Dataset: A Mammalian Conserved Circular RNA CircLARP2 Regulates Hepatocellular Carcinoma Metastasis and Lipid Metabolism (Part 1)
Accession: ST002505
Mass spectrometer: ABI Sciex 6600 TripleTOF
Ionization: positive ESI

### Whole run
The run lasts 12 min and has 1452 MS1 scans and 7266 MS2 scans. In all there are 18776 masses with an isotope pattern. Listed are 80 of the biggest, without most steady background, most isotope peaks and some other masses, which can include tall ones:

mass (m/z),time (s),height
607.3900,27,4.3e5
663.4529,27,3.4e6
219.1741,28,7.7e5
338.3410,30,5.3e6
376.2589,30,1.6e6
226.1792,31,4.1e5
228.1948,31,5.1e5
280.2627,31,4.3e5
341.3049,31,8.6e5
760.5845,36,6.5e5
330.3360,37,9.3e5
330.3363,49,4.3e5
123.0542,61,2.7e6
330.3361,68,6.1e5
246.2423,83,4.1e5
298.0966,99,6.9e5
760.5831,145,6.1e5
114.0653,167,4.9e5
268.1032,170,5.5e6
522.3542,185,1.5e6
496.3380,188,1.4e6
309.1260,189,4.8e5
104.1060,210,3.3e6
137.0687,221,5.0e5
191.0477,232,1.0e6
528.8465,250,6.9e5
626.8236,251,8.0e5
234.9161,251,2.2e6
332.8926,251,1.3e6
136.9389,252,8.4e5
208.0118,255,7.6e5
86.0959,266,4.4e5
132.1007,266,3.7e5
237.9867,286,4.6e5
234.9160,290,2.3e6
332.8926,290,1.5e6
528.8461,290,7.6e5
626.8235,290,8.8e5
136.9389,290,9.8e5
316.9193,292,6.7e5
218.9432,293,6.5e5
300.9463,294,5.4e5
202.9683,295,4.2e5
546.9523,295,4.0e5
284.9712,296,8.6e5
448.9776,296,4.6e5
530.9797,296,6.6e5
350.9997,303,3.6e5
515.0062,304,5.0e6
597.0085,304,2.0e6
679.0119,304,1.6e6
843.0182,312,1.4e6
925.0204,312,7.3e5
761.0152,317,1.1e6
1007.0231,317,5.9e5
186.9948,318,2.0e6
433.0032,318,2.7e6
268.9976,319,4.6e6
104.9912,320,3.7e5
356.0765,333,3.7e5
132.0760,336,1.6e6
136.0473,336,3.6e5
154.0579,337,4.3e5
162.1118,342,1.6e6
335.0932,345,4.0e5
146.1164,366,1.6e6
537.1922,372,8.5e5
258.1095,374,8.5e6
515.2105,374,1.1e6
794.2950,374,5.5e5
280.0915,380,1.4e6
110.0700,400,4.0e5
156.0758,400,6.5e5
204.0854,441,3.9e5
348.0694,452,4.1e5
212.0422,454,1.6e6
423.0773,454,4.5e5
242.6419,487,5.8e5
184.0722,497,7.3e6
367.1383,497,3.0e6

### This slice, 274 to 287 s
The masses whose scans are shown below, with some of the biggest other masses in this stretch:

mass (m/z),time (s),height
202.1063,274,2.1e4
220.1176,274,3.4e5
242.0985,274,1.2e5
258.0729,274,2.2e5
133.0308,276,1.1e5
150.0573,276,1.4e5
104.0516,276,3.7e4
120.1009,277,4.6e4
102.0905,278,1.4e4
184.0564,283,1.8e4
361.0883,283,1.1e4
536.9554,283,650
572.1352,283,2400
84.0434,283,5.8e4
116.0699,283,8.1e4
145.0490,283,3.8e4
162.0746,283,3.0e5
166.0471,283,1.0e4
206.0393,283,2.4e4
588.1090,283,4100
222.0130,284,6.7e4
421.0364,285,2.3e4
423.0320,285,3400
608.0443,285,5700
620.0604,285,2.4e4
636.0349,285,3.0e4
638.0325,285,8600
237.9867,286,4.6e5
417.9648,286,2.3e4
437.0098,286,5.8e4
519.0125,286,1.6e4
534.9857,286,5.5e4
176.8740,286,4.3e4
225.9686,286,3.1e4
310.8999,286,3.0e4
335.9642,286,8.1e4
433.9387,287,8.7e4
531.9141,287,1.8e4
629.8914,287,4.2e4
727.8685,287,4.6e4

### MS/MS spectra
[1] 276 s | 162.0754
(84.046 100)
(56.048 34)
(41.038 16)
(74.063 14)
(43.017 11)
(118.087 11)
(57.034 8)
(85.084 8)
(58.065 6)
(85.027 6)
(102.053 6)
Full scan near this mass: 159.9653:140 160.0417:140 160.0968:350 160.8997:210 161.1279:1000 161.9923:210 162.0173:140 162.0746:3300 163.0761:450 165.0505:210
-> Composition C6H12NO4+; not identified further. This ion alone may not settle the call. Some main peaks are unassigned, so the spectrum may be mixed.

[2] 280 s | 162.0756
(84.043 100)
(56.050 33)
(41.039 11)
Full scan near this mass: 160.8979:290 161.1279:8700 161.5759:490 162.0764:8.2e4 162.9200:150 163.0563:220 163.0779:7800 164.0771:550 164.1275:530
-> C6H12NO4+; most likely C6H11NO4 as [M+H]+. No structure assigned. Confidence 0.99. Likely class: Carboxylic acids and derivatives.
Possible structures for C6H11NO4 [M+H]+ (probability): Glutamic acid gamma methyl ester, COC(=O)CCC(N)C(=O)O 0.43; methyl glutamate, COC(=O)C(N)CCC(=O)O 0.06; other 0.51
Peak assignments: 41.039 = C3H5+; 56.050 = C3H6N+; 84.043 = C4H6NO+

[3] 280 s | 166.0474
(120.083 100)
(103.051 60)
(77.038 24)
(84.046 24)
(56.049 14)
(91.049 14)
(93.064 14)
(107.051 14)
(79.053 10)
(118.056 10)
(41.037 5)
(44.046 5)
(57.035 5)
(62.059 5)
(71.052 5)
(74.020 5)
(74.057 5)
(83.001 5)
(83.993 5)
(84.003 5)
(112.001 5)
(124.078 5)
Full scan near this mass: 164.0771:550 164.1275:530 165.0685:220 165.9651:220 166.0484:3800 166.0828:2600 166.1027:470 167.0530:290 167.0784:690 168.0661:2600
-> Composition C6H9NNaO3+; not identified further. This ion alone may not settle the call. Some main peaks are unassigned, so the spectrum may be mixed.

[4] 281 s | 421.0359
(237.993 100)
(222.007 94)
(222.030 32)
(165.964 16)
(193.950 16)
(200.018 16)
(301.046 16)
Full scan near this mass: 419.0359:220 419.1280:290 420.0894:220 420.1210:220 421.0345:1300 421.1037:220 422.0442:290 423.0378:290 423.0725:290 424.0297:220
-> Ranked ion formulas (unconfirmed): C14H17N2O9S2+, score 0.32.

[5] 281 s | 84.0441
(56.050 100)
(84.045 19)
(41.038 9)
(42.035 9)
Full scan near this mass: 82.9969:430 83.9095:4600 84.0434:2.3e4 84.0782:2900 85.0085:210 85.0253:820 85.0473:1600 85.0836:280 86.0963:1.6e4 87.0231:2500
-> Appears at about the same time as scan 2, whose fragments include this mass, so it may be a piece broken off in the ion source. From this scan alone: Composition C4H6NO+; not identified further. Confidence 1.00.
Peak assignments: 41.038 = C3H5+; 42.035 = C2H4N+; 56.050 = C3H6N+; 84.045 = precursor

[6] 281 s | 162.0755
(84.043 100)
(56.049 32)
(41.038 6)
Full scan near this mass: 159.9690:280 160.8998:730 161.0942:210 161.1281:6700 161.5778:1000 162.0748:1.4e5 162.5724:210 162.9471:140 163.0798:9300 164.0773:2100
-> C6H12NO4+; most likely C6H11NO4 as [M+H]+. No structure assigned. Confidence 0.99. Likely class: Carboxylic acids and derivatives.
Possible structures for C6H11NO4 [M+H]+ (probability): Glutamic acid gamma methyl ester, COC(=O)CCC(N)C(=O)O 0.43; methyl glutamate, COC(=O)C(N)CCC(=O)O 0.06; other 0.51
Peak assignments: 41.038 = C3H5+; 56.049 = C3H6N+; 84.043 = C4H6NO+

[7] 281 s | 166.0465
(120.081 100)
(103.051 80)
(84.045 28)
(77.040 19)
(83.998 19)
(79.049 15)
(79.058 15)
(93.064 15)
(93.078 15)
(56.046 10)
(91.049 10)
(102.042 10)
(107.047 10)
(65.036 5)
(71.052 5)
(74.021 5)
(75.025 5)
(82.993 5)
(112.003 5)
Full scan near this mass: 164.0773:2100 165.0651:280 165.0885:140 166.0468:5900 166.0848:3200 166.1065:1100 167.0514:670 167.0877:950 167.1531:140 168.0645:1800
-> Tentative composition C6H9NNaO3+. This ion alone may not settle the call. Some main peaks are unassigned, so the spectrum may be mixed.

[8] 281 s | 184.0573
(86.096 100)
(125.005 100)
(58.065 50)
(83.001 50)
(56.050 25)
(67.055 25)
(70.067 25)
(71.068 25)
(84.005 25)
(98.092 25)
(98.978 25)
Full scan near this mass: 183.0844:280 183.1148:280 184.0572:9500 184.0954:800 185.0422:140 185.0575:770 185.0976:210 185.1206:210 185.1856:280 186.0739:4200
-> Comes out with scan 2, and together they fit one molecule, C6H11NO4, as [M+H]+ there and [M+Na]+ here. That would make the ion C6H11NNaO4+.

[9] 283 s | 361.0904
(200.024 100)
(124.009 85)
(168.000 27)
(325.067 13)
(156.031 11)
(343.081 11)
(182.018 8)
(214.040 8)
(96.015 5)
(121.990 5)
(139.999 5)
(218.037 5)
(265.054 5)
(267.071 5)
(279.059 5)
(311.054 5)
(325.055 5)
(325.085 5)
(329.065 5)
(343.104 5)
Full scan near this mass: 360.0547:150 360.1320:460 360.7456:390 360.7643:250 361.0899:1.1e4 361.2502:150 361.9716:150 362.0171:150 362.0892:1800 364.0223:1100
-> Losses from the precursor: H2O to 343.081, 2 H2O to 325.067.

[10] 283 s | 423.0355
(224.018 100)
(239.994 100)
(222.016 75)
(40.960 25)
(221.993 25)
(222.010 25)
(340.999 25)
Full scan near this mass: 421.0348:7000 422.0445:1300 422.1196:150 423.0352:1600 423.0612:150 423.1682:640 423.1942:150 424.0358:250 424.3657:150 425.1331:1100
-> Ranked ion formulas (unconfirmed): C13H17N2O10P2+, score 0.15.

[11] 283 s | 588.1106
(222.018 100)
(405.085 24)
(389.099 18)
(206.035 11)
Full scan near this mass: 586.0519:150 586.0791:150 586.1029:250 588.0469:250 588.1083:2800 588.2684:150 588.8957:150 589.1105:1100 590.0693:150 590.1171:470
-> Ranked ion formulas (unconfirmed): C28H23NNaO12+, score 0.24.

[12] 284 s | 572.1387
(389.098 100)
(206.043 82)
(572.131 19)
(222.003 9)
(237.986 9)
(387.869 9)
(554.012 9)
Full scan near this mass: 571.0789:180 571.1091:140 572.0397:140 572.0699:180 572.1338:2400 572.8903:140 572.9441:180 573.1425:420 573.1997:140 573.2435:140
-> Ranked ion formulas (unconfirmed): C25H27NNaO13+, score 0.14.

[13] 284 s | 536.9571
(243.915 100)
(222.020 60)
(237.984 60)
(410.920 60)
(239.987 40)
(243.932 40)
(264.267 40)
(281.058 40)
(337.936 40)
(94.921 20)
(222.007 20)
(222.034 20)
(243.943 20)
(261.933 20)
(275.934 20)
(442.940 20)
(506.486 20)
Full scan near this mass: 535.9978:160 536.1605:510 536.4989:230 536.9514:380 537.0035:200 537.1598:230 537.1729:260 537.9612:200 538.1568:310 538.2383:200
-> Reads as inorganic or metal-containing ion. Confidence 0.65.

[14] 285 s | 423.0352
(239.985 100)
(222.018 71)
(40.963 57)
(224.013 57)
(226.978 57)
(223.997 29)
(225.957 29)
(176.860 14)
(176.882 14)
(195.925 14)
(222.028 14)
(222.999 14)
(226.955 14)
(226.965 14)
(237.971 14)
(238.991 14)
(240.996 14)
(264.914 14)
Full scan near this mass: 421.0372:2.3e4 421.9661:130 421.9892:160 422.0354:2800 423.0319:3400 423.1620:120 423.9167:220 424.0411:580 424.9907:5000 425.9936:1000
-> Reads as inorganic or metal-containing ion. Confidence 0.65.

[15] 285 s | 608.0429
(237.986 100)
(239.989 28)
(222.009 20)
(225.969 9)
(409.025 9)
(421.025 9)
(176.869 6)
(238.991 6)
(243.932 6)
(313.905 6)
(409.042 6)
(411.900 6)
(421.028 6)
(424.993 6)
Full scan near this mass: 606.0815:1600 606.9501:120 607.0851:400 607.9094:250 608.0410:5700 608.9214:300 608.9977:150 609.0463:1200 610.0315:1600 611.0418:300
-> Reads as inorganic or metal-containing ion. A better scan would help confirm this. Confidence 0.78.

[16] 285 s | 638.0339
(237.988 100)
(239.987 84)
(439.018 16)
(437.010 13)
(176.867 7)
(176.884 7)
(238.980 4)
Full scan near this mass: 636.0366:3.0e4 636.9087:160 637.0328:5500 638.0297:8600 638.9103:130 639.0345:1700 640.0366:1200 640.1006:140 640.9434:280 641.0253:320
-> Reads as inorganic or metal-containing ion. Confidence 0.80.

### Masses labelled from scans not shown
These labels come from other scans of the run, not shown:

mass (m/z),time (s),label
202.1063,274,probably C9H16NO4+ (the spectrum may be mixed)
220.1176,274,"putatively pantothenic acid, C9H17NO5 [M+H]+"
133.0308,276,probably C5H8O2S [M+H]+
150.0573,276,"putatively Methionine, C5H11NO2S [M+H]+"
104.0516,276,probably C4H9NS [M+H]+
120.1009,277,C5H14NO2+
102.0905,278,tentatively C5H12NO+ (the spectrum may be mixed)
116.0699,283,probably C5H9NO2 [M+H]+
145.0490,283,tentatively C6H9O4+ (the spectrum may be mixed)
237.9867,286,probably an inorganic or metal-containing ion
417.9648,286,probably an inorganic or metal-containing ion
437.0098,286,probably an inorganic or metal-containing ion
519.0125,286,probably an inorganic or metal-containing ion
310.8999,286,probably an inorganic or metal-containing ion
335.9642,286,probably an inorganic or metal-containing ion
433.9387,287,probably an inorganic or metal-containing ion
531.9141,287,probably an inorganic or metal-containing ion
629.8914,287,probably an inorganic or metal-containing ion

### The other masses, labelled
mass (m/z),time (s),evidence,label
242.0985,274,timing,probably [M+Na]+ of the molecule that gives 220.1176 (putatively pantothenic acid)
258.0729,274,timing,probably [M+K]+ of the molecule that gives 220.1176 (putatively pantothenic acid)
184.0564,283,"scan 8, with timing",probably [M+Na]+ of the molecule that gives 162.0746 (C6H11NO4)
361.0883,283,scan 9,unassigned
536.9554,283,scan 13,probably an inorganic or metal-containing ion
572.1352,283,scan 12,unassigned
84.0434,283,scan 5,C4H6NO+
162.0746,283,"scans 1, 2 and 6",probably C6H11NO4 [M+H]+
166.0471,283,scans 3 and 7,probably C6H9NNaO3+ (the spectrum may be mixed)
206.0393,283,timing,probably [M+2Na-H]+ of the molecule that gives 162.0746 (C6H11NO4)
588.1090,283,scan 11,unassigned
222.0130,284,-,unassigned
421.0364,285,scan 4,unassigned
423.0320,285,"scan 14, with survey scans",probably an isotope peak of 421.0364
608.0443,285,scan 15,probably an inorganic or metal-containing ion
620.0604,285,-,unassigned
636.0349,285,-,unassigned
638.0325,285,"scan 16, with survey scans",probably an isotope peak of 636.0349
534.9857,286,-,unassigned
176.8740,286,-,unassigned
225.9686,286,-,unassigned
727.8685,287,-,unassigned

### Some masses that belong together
- At 274 s, 3 masses probably come from one molecule, putatively pantothenic acid (C9H17NO5): 220.1176 [M+H]+, 242.0985 [M+Na]+ and 258.0729 [M+K]+.
- At 283 s, 3 masses probably come from one molecule, C6H11NO4: 162.0746 [M+H]+, 184.0564 [M+Na]+ and 206.0393 [M+2Na-H]+.